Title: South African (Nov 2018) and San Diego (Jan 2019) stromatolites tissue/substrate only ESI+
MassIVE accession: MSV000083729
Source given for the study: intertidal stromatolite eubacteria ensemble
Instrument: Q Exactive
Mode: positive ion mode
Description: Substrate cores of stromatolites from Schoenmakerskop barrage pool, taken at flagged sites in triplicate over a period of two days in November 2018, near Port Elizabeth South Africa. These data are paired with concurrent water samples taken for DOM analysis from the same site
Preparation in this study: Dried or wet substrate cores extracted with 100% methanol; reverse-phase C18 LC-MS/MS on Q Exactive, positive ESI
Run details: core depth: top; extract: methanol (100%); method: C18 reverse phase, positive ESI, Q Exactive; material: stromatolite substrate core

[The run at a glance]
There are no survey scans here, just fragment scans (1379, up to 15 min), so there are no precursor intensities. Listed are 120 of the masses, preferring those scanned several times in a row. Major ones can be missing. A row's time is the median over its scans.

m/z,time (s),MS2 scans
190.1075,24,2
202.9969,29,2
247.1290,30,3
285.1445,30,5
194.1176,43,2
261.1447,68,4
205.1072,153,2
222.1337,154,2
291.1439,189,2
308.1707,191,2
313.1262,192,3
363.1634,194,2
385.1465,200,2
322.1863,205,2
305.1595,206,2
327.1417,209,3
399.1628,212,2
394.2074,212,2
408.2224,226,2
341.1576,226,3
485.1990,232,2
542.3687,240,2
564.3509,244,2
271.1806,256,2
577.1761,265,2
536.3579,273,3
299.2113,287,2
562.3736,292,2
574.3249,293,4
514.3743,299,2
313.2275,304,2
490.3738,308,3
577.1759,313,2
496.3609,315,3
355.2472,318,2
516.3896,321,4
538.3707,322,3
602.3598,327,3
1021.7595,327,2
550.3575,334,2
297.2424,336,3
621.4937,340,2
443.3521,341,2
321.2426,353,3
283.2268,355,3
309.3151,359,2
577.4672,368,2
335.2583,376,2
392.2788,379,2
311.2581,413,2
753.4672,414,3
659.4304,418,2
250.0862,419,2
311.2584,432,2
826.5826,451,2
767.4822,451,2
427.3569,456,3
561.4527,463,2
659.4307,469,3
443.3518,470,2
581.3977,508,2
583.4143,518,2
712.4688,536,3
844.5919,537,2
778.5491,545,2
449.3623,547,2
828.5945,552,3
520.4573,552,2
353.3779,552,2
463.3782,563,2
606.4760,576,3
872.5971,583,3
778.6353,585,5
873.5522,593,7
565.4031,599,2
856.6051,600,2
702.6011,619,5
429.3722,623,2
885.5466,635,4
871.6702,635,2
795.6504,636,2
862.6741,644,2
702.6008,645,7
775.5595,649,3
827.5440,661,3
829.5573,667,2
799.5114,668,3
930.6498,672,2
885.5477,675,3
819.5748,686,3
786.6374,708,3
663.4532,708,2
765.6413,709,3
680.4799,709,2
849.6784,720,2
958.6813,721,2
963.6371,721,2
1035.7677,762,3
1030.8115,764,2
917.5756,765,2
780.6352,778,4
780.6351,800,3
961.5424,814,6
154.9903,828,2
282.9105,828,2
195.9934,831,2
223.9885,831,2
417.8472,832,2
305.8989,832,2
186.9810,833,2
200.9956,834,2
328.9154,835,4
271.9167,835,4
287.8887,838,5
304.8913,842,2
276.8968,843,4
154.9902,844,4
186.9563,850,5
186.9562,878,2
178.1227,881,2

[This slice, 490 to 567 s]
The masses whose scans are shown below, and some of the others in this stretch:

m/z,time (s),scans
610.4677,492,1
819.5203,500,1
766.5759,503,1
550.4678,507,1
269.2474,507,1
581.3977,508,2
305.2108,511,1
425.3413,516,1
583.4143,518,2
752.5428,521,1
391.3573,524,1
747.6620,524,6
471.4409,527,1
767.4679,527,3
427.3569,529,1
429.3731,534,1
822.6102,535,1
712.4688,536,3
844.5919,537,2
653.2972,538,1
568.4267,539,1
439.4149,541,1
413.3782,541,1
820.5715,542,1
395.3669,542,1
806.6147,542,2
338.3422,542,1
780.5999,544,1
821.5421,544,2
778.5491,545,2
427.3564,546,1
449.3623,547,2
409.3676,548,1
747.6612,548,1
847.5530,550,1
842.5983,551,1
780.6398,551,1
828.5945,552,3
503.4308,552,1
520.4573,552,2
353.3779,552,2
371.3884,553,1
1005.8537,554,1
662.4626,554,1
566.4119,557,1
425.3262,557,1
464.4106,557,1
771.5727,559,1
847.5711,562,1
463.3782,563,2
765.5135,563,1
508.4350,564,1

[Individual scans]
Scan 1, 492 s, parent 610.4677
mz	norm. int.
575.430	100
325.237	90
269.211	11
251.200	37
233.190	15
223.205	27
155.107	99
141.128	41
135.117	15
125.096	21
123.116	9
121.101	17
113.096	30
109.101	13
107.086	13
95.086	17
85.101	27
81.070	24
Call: Assigned ions: 575.430 C35H59O6+, 325.237 C19H33O4+, 155.107 C9H15O2+. Best ion formula, uncertain: C35H64NO7+.

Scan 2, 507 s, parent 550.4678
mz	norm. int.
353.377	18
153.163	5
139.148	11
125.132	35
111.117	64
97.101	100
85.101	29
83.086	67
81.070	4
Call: Likely formula C30H60O7 ([M+NH4]+, ion C30H64NO7+).

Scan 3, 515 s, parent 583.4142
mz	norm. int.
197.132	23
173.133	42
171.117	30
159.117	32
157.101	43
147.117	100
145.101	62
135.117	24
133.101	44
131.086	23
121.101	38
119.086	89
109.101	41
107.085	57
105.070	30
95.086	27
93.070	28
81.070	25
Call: Level 3: related to the [M+H]+ ion of Astaxanthin, CC(C=CC=C(C)C=CC1C(C)C(=O)C(=O)CC1(C)C)=CC=CC=C(C)C=CC=C(C)C=CC1C(C)C(=O)C(=O)CC1(C)C, with +H2 -O (-13.9793 Da). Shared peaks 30, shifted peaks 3. Likely C40H54O3, observed as [M+H]+. Reads as a carbonyl reduced to CH2. The link is tentative.

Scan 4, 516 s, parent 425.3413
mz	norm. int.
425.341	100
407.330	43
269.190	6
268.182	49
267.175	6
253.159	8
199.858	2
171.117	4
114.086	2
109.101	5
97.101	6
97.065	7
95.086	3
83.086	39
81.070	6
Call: Peaks explained: 407.330 C29H43O+, 83.086 C6H11+. Composition C29H45O2+; not identified further.

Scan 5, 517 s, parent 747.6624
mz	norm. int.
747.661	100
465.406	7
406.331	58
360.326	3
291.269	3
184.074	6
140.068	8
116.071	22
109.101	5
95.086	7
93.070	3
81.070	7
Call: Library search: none. Formula: undetermined. By mass alone: 116.071 C5H10NO2+, 109.101 C8H13+, 95.086 C7H11+, 81.070 C6H9+.

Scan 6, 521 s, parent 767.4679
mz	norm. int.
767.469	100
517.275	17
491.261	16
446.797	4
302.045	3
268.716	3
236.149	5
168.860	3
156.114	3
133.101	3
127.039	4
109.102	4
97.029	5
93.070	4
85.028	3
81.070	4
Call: Best ion formula, uncertain: C40H67N2O12+.
Ranked candidates for C40H63NO12 [M+NH4]+:
virgineone, CC(CCCCCCCCC(=O)CCCCCCCCCC(O)COC1OC(CO)C(O)C(O)C1O)C(O)=C1C(=O)NC(Cc2ccc(O)cc2)C1=O, p=0.41
something else, p=0.59

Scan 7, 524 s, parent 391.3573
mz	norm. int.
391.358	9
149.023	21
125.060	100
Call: Likely formula C26H46O2 ([M+H]+, ion C26H47O2+).
Ranked candidates for C26H46O2 [M+H]+:
CC(C)CCCC(C)CCCC(C)CCCC1(C)CCC2=C(C=CC(O)C2)O1, p=0.44
something else, p=0.56

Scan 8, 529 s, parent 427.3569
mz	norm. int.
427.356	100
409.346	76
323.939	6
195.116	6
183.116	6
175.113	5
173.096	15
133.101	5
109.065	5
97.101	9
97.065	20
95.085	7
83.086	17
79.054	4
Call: Assigned ions: 409.346 C29H45O+, 97.065 C6H9O+. Composition C29H47O2+; not identified further. Likely class: Steroids and steroid derivatives.

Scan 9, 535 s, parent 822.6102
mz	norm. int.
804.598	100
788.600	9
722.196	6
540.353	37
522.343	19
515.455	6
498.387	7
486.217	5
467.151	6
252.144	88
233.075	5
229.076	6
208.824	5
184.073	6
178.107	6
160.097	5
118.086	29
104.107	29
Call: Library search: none. Formula: undetermined. Neutral losses: H2O to 804.598. By mass alone: 160.097 C7H14NO3+, 118.086 C5H12NO2+, 104.107 C5H14NO+. Often a marker: 104.107 (choline); isomers are possible.

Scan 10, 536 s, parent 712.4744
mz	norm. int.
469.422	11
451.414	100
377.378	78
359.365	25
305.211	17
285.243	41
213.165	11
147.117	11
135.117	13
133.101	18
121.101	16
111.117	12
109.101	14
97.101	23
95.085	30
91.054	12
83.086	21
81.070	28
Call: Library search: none. Ranked ion formulas (unconfirmed): C37H66N3O10+ 0.13. By mass alone: 133.101 C10H13+, 97.101 C7H13+, 95.085 C7H11+, 83.086 C6H11+, 81.070 C6H9+.

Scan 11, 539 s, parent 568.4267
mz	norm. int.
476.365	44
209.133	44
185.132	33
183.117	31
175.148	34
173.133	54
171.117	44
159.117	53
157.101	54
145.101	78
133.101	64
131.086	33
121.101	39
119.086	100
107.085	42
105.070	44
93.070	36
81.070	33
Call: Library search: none. Ranked ion formulas (unconfirmed): C38H54N3O+ 0.11. By mass alone: 173.133 C13H17+, 157.101 C12H13+, 145.101 C11H13+, 133.101 C10H13+, 119.086 C9H11+.

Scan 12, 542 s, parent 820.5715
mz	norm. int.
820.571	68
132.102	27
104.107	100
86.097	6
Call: Best ion formula, uncertain: C50H78NO8+.

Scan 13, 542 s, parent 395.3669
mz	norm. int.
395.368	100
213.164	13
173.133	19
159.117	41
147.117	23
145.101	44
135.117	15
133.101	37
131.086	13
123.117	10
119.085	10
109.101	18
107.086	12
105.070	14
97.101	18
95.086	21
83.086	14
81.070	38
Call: Best ion formula, uncertain: C29H47+. Likely class: Steroids and steroid derivatives.
Ranked candidates:
Ikshusterol, CCC(CCC(C)C1CCC2C3C(O)C=C4CC(O)CCC4(C)C3CCC12C)C(C)C as [M+H-2H2O]+, p=0.19
Stigmast-4-ene-3,6-diol, CCC(CCC(C)C1CCC2C3CC(O)C4=CC(O)CCC4(C)C3CCC12C)C(C)C as [M+H-2H2O]+, p=0.04
CCC(CCC(C)C1CCC2C3C=CC4=CC=CCC4(C)C3CCC12C)C(C)C as [M+H]+, p=0.04
something else, p=0.73

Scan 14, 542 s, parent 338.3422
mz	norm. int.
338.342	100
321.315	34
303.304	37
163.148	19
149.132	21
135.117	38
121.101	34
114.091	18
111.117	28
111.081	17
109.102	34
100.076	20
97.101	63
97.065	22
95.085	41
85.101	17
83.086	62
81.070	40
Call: Fragments: 97.101 C7H13+, 83.086 C6H11+. Likely formula C22H43NO ([M+H]+, ion C22H44NO+). Likely class: Fatty Acyls.

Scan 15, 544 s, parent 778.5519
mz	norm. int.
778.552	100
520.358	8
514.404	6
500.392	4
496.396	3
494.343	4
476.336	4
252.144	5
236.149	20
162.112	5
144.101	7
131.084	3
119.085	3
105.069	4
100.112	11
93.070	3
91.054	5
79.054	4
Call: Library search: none. Formula: undetermined. By mass alone: 105.069 C8H9+, 100.112 C6H14N+, 93.070 C7H9+, 91.054 C7H7+, 79.054 C6H7+. Often a marker: 91.054 (benzyl or tropylium); isomers are possible.

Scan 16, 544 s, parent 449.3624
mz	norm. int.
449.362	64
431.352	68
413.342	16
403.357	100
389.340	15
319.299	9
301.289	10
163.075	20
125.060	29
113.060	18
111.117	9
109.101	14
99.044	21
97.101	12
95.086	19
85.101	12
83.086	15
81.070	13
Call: Assigned product ions: 431.352 C28H47O3+, 403.357 C27H47O2+, 125.060 C7H9O2+. Composition C28H49O4+; not identified further.

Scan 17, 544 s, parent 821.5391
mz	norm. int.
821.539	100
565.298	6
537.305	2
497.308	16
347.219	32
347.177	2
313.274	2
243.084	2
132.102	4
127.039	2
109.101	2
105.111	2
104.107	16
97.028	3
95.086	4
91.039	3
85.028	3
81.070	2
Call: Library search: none. Formula: undetermined. By mass alone: 104.107 C5H14NO+, 97.028 C5H5O2+, 95.086 C7H11+, 91.039 C3H7O3+, 85.028 C4H5O2+. Often a marker: 104.107 (choline); isomers are possible.

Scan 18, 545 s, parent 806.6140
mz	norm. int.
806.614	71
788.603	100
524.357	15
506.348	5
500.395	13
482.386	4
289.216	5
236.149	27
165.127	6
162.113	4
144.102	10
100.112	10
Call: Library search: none. Formula: undetermined. Neutral losses: H2O to 788.603. By mass alone: 165.127 C11H17O+, 144.102 C7H14NO2+, 100.112 C6H14N+.

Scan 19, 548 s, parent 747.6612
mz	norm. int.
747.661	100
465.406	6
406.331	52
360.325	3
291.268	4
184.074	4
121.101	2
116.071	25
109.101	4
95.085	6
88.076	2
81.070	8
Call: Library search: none. Ranked ion formulas (unconfirmed): C46H87N2O5+ 0.35. By mass alone: 116.071 C5H10NO2+, 109.101 C8H13+, 95.085 C7H11+, 81.070 C6H9+.

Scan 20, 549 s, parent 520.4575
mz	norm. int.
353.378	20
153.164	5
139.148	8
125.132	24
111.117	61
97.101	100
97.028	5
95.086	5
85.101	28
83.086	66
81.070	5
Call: Peaks explained: 353.378 C24H49O+, 125.132 C9H17+, 111.117 C8H15+, 97.101 C7H13+, 85.101 C6H13+, 83.086 C6H11+. Likely formula C29H58O6 ([M+NH4]+, ion C29H62NO6+).

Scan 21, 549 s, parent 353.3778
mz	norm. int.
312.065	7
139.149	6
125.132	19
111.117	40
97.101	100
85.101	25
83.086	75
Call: Composition C24H49O+; not identified further. Likely class: Fatty Acyls.

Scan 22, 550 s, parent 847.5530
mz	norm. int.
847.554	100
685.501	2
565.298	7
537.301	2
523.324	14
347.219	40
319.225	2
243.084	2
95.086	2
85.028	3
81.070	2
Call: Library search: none. Formula: undetermined. By mass alone: 95.086 C7H11+, 85.028 C4H5O2+, 81.070 C6H9+.

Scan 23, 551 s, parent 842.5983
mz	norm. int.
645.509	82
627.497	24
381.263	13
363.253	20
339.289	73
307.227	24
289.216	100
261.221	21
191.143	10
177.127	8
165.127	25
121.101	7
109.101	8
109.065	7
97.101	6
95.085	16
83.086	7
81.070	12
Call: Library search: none. Formula: undetermined. By mass alone: 165.127 C11H17O+, 109.101 C8H13+, 95.085 C7H11+, 83.086 C6H11+, 81.070 C6H9+.

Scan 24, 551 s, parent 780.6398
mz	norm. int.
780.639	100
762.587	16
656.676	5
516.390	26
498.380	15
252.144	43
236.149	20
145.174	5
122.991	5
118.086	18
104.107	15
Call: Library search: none. Formula: undetermined. By mass alone: 118.086 C5H12NO2+, 104.107 C5H14NO+. Often a marker: 104.107 (choline); isomers are possible.

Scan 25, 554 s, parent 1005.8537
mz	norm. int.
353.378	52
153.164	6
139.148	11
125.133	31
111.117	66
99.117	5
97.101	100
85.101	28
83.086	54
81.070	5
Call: Appears at about the same time as scan 20, and the two masses fit one molecule, C29H58O6, as [M+NH4]+ there and [2M+H]+ here. The ion is then C58H117O12+.

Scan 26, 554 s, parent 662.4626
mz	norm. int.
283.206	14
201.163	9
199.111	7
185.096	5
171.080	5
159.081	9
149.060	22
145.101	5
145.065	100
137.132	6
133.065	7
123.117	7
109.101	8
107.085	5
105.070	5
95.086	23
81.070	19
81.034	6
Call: Likely formula C38H60O8 ([M+NH4]+, ion C38H64NO8+).

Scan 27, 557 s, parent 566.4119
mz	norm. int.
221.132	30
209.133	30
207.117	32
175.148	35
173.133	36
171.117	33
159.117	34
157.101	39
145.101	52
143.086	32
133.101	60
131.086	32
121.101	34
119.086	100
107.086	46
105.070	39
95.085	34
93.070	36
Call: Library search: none. Ranked ion formulas (unconfirmed): C36H57NO2P+ 0.10. By mass alone: 145.101 C11H13+, 133.101 C10H13+, 119.086 C9H11+, 107.086 C8H11+, 105.070 C8H9+.

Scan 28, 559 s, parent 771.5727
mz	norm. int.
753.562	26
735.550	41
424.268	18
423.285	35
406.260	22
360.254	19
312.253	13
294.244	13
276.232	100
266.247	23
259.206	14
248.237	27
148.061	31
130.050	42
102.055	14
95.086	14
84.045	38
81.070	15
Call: Likely formula C42H78N2O10 ([M+H]+, ion C42H79N2O10+).

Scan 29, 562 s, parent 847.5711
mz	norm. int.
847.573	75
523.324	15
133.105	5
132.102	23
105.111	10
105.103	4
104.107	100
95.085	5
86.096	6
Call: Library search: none. Formula: undetermined. By mass alone: 132.102 C6H14NO2+, 104.107 C5H14NO+, 95.085 C7H11+, 86.096 C5H12N+. Often a marker: 104.107 (choline); isomers are possible.

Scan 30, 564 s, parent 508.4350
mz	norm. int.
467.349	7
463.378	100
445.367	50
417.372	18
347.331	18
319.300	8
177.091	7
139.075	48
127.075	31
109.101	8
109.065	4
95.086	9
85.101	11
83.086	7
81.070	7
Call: Best ion formula, uncertain: C31H58NO4+.

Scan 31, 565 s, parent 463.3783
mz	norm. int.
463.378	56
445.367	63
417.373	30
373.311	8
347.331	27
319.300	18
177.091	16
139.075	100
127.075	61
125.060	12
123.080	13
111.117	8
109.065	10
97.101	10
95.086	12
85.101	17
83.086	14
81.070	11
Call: Composition C29H51O4+; not identified further.

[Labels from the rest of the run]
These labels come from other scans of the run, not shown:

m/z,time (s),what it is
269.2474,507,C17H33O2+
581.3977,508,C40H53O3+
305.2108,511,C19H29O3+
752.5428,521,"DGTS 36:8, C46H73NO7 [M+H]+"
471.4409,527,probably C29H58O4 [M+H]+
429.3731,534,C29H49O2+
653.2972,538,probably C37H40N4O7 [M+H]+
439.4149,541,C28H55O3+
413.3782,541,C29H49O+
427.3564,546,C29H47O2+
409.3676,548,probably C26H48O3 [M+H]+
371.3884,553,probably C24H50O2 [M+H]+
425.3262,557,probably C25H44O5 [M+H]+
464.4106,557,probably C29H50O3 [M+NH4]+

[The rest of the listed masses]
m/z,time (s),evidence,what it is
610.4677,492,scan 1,tentatively C35H64NO7+
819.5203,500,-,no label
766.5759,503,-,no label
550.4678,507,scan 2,probably C30H60O7 [M+NH4]+
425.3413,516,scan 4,C29H45O2+
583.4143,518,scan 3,probably C40H54O3 [M+H]+
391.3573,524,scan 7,probably C26H46O2 [M+H]+
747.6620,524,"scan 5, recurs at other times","no label (perhaps background, or a peak's tail)"
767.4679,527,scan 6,tentatively C40H67N2O12+
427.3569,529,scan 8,C29H47O2+
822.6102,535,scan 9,no label
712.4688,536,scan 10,no label
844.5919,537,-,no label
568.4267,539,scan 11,no label
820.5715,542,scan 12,tentatively C50H78NO8+
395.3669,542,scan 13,tentatively C29H47+
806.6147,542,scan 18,no label
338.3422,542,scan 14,probably C22H43NO [M+H]+
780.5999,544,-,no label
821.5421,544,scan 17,no label
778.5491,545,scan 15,no label
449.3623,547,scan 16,C28H49O4+
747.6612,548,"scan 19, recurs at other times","no label (perhaps background, or a peak's tail)"
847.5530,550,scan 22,no label
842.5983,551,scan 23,no label
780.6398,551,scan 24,no label
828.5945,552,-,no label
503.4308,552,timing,probably [M+H]+ of the molecule that gives 520.4573 (C29H58O6)
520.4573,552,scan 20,probably C29H58O6 [M+NH4]+
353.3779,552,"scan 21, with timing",probably [M+H-H2O]+ of the molecule that gives 371.3884 (C24H50O2)
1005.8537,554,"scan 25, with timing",probably [2M+H]+ of the molecule that gives 520.4573 (C29H58O6)
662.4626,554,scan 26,probably C38H60O8 [M+NH4]+
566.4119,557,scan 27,no label
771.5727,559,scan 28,probably C42H78N2O10 [M+H]+
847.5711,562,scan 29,no label
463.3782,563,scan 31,C29H51O4+
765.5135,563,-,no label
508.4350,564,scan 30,tentatively C31H58NO4+

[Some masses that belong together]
- At 552 s, 3 masses probably come from one molecule, C29H58O6: 520.4573 [M+NH4]+, 503.4308 [M+H]+ and 1005.8537 [2M+H]+.
- At 553 s, 2 masses probably come from one molecule, C24H50O2: 371.3884 [M+H]+ and 353.3779 [M+H-H2O]+.